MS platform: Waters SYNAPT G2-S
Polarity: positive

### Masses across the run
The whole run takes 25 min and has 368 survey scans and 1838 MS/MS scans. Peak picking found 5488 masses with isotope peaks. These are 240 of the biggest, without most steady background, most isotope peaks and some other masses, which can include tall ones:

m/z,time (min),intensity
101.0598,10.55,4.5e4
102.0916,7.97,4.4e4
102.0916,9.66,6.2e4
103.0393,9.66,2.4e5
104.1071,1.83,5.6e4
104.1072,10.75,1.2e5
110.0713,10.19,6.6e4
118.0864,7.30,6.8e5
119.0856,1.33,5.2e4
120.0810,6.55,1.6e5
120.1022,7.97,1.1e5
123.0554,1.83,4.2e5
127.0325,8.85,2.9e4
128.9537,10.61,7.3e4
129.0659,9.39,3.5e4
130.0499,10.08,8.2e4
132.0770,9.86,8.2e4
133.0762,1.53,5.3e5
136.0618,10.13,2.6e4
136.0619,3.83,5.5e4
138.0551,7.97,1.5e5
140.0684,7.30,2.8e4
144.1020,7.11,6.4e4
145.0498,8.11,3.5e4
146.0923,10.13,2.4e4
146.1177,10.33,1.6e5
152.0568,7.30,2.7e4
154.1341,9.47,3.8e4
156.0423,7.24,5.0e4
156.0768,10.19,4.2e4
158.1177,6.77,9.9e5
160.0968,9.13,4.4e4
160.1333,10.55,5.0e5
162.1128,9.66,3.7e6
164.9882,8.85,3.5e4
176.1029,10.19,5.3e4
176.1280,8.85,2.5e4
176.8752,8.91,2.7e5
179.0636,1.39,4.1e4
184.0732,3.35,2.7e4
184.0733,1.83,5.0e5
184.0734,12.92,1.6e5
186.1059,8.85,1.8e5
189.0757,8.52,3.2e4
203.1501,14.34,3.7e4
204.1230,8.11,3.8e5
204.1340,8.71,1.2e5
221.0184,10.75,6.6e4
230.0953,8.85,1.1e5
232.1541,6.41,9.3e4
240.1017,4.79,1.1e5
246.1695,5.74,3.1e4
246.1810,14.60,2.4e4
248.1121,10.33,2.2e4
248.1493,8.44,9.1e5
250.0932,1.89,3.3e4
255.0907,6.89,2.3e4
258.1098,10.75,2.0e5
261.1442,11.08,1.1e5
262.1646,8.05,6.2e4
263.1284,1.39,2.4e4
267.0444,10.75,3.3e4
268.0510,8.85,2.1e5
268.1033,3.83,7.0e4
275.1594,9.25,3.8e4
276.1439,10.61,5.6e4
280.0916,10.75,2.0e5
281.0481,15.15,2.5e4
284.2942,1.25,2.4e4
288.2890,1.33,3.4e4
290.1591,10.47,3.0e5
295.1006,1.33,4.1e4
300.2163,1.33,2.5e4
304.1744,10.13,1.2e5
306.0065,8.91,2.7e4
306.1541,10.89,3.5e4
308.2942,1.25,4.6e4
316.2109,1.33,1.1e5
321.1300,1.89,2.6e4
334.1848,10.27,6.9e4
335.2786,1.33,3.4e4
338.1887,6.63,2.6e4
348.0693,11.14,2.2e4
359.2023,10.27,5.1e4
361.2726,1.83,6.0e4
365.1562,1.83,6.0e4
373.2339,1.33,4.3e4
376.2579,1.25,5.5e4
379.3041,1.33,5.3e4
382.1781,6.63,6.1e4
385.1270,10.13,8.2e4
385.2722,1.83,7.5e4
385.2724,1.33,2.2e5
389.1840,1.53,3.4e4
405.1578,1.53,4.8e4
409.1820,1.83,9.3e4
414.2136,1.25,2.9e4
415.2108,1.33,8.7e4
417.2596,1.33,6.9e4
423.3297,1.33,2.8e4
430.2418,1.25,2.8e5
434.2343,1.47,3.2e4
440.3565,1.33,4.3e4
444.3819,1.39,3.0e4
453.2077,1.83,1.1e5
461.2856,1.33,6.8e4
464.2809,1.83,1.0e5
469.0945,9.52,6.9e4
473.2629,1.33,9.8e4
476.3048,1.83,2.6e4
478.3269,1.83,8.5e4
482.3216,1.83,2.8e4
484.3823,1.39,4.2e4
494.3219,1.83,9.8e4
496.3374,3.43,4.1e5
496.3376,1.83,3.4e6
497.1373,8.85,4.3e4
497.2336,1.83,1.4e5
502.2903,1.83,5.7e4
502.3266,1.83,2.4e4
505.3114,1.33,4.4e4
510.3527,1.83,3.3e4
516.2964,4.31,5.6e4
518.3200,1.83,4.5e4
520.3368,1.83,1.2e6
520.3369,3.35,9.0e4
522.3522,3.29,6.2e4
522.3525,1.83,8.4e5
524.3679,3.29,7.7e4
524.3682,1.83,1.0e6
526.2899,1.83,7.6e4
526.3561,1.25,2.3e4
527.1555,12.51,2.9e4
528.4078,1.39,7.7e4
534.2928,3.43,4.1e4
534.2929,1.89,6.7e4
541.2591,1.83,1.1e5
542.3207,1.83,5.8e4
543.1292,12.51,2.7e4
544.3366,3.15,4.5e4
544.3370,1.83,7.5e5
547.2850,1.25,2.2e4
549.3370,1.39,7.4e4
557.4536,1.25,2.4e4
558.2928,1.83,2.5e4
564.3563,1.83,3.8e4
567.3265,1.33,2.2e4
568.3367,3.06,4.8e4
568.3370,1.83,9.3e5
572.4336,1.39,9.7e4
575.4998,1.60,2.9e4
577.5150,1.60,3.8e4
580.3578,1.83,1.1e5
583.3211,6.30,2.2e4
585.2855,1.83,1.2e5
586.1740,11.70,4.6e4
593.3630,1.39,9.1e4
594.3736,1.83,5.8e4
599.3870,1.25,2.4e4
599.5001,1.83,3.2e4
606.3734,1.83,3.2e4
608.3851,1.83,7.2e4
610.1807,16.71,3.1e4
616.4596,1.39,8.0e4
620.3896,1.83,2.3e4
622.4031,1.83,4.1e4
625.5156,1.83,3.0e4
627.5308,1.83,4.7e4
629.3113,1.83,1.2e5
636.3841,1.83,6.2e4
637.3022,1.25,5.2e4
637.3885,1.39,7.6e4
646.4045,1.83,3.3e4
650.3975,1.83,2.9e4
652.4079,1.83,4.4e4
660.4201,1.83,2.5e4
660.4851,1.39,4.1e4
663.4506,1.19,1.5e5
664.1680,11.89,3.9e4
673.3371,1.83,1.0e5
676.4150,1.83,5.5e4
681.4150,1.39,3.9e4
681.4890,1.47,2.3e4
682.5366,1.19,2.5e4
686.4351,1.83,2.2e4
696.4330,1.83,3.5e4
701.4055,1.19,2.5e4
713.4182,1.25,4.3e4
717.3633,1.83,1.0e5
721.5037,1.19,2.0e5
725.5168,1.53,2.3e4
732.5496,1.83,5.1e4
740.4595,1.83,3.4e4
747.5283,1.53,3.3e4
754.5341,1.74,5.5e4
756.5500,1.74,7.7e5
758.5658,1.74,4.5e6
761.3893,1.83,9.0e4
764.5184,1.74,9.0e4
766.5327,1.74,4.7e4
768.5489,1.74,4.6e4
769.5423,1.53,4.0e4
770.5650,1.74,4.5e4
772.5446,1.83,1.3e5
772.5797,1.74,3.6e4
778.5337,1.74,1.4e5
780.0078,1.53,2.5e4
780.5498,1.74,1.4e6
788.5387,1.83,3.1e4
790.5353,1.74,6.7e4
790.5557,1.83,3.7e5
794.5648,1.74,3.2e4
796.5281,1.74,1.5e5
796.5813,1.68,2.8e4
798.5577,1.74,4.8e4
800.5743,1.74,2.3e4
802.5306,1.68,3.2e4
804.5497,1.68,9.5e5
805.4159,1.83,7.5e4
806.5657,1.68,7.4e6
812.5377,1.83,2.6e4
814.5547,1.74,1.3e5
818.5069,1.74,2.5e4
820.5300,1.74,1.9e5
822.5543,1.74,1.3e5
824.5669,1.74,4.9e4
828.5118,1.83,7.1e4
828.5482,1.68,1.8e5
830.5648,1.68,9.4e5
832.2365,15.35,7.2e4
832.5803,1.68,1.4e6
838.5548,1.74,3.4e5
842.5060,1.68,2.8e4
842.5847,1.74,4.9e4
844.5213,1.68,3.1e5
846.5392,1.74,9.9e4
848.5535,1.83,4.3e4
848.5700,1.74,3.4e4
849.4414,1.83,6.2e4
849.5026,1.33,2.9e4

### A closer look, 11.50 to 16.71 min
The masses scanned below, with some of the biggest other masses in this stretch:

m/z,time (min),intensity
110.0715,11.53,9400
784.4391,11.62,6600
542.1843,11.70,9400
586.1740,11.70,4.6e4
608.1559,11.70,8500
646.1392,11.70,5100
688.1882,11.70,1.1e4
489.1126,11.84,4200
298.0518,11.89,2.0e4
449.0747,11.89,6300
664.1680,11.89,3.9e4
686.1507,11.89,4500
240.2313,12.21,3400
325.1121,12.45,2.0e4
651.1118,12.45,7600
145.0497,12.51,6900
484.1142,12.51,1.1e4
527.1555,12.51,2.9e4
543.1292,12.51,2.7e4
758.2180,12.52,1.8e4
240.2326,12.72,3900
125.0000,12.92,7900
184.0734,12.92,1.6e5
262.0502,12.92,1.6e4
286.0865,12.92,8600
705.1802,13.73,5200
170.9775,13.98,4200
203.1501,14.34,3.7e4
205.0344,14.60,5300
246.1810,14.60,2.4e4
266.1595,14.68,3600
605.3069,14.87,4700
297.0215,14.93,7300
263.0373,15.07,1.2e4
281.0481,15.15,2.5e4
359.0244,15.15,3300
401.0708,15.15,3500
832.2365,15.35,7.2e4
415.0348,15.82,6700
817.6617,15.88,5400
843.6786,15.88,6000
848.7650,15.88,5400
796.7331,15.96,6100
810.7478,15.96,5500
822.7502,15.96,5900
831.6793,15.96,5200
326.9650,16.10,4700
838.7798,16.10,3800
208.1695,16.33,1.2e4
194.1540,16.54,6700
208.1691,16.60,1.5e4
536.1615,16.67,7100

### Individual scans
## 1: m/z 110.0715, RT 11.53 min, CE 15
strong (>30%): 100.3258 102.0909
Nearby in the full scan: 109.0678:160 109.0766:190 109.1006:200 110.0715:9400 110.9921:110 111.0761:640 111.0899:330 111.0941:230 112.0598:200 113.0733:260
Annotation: Best ion formula, uncertain: C5H8N3+. Possibly formed in the source. Much of the strong signal is not assigned to this ion.

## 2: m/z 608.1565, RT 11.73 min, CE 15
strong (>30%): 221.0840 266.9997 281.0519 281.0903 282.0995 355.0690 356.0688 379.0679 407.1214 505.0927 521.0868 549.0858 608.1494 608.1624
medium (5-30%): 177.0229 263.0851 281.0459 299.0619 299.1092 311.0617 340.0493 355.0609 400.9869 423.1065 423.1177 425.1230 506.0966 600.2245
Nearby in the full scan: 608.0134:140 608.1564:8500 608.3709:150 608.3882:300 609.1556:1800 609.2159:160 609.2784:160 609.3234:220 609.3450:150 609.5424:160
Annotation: Losses from the precursor: C3H9N to 549.0858.

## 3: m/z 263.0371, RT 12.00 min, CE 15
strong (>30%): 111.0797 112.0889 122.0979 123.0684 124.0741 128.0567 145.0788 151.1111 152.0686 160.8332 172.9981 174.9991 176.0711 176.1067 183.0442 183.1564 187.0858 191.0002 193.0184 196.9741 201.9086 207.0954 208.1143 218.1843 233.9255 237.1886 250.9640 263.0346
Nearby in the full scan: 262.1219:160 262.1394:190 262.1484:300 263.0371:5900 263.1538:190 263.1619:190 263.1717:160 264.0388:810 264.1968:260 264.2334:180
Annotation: No confident match or formula.

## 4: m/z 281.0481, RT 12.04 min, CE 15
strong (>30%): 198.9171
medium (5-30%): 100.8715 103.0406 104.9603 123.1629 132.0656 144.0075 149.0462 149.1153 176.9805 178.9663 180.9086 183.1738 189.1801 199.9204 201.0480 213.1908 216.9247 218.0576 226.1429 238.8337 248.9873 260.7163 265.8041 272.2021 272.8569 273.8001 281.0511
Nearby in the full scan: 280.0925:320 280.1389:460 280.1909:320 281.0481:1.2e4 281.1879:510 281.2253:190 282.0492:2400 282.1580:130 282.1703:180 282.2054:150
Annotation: Unassigned.

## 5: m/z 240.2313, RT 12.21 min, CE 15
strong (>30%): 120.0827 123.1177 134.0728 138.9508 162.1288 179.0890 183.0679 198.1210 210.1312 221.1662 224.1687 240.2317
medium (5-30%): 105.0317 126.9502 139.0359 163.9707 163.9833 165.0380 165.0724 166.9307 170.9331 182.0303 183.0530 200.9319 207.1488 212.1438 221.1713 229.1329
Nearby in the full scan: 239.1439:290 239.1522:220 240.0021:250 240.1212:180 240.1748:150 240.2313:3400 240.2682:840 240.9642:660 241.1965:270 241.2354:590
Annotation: Small ions: 123.1177 C9H15+.

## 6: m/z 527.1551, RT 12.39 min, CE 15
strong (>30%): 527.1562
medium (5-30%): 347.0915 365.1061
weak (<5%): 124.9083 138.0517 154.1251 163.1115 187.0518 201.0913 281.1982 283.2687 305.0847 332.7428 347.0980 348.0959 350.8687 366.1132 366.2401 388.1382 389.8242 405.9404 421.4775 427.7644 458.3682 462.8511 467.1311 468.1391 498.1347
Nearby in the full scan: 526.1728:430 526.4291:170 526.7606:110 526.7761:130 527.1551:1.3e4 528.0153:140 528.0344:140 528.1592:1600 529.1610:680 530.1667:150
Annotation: The ion is C18H32NaO16+. (p = 0.99). Class: Organooxygen compounds.
Annotated peaks:
- 163.1115 C11H15O+
- 201.0913 C13H13O2+
- 281.1982 C13H29O6+
- 305.0847 C10H18NaO9+
- 347.0980 C12H20NaO10+
- 365.1061 C12H22NaO11+
- 527.1562 precursor

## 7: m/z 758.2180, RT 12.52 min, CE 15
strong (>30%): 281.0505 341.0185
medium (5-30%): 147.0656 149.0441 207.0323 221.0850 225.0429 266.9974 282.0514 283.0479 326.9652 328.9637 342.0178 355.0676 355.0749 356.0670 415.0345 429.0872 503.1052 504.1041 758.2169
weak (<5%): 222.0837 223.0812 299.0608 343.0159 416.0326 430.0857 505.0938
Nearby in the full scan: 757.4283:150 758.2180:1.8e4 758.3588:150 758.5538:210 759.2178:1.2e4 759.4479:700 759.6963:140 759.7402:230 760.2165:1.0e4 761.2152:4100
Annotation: Likely siloxane background ion. (p = 0.95)

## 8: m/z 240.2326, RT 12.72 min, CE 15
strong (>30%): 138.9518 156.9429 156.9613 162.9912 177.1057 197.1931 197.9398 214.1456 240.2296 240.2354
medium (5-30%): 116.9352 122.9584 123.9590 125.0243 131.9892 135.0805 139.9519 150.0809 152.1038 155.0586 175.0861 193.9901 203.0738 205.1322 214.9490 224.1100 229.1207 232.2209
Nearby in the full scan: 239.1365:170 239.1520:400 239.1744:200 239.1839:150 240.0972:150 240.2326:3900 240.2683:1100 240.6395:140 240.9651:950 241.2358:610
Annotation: No annotation. The spectrum may be mixed.

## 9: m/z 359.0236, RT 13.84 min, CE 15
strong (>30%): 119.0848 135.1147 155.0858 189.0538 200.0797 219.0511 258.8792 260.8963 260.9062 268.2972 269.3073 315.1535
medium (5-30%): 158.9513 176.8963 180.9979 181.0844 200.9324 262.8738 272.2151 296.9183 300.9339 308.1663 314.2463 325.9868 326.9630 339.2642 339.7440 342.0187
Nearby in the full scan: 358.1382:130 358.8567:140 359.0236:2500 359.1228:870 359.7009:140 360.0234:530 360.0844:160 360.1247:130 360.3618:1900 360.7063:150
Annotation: Small ions: 155.0858 C12H11+. The spectrum may be mixed.

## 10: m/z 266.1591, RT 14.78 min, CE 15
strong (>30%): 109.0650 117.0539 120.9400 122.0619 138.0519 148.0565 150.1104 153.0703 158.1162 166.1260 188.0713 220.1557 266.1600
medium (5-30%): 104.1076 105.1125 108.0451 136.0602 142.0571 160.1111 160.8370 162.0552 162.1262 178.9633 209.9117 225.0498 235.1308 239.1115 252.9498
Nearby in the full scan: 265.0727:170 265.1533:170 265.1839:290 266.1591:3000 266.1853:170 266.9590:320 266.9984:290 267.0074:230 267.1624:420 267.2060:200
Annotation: Losses from the precursor: CH2O2 to 220.1557, C6H10O5 to 104.1076. Small ions: 117.0539 C5H9O3+, 108.0451 C6H6NO+, 105.1125 C3H13N4+, 104.1076 C5H14NO+. Possible markers: 104.1076 (choline).

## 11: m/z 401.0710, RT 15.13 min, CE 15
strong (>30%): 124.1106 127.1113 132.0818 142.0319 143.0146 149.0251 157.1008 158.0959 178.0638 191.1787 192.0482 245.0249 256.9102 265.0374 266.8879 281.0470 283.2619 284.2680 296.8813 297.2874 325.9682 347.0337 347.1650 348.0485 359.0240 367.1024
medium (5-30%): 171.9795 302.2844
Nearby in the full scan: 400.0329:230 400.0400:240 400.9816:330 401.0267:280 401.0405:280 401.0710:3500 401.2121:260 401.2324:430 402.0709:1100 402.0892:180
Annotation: Losses from the precursor: C3H6 to 359.0240. Small ions: 132.0818 C9H10N+.

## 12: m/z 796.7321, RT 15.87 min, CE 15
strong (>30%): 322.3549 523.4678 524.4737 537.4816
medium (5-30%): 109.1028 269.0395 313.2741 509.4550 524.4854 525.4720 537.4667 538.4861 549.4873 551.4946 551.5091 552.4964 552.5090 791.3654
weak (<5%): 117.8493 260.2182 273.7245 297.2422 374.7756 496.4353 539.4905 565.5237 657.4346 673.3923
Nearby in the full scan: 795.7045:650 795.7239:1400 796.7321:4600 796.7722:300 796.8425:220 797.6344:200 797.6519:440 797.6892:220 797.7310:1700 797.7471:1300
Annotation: Best ion formula, uncertain: C49H98NO6+. A better scan would help confirm this.

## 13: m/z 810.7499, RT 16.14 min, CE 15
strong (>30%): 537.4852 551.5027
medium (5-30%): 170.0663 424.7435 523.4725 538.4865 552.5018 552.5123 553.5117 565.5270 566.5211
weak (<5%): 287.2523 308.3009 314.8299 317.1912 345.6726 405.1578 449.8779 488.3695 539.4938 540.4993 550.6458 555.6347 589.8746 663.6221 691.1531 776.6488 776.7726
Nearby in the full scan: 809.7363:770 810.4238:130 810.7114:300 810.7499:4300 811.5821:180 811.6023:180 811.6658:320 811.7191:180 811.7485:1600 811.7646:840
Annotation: The ion is C50H100NO6+. (p = 0.97). Class: Glycerolipids.
Annotated peaks:
- 170.0663 C4H12NO6+
- 523.4725 C33H63O4+
- 537.4852 C34H65O4+
- 540.4993 C33H66NO4+
- 551.5027 C35H67O4+
- 552.5018 C34H66NO4+

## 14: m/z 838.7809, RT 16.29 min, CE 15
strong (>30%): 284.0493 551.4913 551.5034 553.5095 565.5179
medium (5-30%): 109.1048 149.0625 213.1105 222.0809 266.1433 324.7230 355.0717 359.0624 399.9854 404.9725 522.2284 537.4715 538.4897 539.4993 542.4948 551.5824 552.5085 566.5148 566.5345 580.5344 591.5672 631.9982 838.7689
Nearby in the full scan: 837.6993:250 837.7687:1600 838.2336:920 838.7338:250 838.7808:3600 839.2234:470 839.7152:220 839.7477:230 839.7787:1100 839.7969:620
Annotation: The ion is C52H104NO6+. The spectrum may be mixed.

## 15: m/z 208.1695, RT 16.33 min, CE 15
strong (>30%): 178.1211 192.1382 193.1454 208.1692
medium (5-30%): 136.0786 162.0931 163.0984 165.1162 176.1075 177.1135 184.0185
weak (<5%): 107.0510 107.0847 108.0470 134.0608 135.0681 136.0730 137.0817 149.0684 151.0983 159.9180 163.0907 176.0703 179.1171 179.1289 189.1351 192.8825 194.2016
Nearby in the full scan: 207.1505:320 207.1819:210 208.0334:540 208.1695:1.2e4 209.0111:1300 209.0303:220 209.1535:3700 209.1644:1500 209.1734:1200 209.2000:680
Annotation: Best ion formula, uncertain: C13H22NO+. Another ion of the same compound would help confirm this. (p = 0.56).
Annotated peaks:
- 192.1382 C12H18NO+ (loss of CH4)
- 193.1454 C12H19NO+•
- 208.1692 precursor

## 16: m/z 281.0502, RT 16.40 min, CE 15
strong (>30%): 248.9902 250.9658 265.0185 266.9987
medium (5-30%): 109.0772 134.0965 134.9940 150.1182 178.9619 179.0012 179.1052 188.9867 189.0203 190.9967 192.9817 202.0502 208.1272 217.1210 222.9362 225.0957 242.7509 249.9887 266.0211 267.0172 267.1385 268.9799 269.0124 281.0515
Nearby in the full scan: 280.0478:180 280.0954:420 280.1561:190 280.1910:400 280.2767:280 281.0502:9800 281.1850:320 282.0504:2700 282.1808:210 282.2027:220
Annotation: Losses from the precursor: C6H10O4 to 134.9940.

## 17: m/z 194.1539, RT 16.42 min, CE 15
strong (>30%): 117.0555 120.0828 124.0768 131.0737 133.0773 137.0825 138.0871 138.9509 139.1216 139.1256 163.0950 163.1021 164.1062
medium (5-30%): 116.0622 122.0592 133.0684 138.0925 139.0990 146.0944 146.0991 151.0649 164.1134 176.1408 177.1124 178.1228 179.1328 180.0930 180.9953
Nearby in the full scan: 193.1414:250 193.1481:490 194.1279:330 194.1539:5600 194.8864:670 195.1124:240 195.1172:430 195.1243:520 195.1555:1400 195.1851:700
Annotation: Best ion formula, uncertain: C12H20NO+. Much of the strong signal is not assigned to this ion.

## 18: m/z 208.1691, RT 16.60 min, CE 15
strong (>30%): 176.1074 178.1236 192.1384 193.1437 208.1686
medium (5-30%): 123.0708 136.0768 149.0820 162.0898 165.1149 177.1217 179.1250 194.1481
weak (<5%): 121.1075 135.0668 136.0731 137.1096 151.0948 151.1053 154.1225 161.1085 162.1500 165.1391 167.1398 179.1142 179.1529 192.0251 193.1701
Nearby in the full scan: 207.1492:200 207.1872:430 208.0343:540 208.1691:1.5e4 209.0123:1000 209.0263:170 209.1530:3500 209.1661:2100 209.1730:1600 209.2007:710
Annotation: Best ion formula, uncertain: C13H22NO+. Another ion of the same compound would help confirm this. (p = 0.88).
Annotated peaks:
- 136.0768 C8H10NO+ (loss of C5H12)
- 154.1225 C9H16NO+ (loss of C4H6)
- 165.1149 C10H15NO+•
- 178.1236 C11H16NO+ (loss of C2H6)
- 192.1384 C12H18NO+ (loss of CH4)
- 208.1686 precursor

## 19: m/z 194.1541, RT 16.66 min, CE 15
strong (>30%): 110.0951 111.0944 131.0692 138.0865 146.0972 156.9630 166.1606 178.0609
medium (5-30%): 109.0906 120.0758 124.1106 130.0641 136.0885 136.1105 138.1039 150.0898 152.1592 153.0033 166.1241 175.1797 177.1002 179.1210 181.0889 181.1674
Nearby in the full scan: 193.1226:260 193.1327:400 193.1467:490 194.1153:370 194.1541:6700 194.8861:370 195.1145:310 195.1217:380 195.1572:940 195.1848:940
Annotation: Losses from the precursor: CO to 166.1606, C2H4 to 166.1241. Small ions: 166.1241 C10H16NO+.

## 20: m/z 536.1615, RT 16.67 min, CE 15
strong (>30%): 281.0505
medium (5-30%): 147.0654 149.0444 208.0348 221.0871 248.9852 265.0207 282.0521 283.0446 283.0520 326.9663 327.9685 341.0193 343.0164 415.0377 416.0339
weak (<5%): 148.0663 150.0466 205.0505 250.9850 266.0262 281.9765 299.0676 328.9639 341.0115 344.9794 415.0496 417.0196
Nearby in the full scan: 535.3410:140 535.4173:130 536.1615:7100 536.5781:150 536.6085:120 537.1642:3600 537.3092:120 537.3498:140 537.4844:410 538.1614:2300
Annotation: Likely siloxane background ion. (p = 0.95)

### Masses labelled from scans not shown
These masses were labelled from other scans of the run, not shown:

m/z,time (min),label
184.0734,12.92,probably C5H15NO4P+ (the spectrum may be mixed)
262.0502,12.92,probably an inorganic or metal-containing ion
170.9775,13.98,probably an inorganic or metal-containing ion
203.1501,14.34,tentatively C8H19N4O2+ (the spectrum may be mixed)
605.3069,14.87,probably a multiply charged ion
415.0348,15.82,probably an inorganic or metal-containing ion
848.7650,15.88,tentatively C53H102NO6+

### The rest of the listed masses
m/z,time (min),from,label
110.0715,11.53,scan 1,tentatively C5H8N3+ (the spectrum may be mixed)
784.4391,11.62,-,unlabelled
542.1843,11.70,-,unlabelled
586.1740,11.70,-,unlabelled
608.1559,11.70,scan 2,unlabelled
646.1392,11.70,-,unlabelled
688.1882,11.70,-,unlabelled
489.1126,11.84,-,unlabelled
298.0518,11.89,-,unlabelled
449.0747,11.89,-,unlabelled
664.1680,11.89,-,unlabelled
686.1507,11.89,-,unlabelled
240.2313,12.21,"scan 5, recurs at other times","unlabelled (perhaps background, or a peak's tail)"
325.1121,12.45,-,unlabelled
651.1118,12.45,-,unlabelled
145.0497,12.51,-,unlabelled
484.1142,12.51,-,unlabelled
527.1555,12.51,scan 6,C18H32NaO16+
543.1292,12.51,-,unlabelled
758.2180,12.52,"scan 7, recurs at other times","probably a siloxane background ion (perhaps background, or a peak's tail)"
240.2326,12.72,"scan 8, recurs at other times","unlabelled (perhaps background, or a peak's tail)"
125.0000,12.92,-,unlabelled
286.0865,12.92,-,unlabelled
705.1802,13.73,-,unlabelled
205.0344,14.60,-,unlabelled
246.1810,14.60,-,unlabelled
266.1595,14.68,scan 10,unlabelled
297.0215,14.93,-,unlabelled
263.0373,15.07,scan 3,unlabelled
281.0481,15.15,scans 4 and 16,unlabelled
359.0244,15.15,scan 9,unlabelled
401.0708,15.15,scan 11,unlabelled
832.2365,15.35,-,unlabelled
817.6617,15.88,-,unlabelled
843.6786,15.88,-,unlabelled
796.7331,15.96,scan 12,tentatively C49H98NO6+
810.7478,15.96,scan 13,C50H100NO6+
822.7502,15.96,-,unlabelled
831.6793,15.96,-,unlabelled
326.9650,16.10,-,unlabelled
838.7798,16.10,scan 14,probably C52H104NO6+ (the spectrum may be mixed)
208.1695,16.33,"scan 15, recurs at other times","tentatively C13H22NO+ (perhaps background, or a peak's tail)"
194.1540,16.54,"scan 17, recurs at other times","tentatively C12H20NO+ (the spectrum may be mixed) (perhaps background, or a peak's tail)"
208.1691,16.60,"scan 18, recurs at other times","tentatively C13H22NO+ (perhaps background, or a peak's tail)"
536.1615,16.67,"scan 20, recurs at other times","probably a siloxane background ion (perhaps background, or a peak's tail)"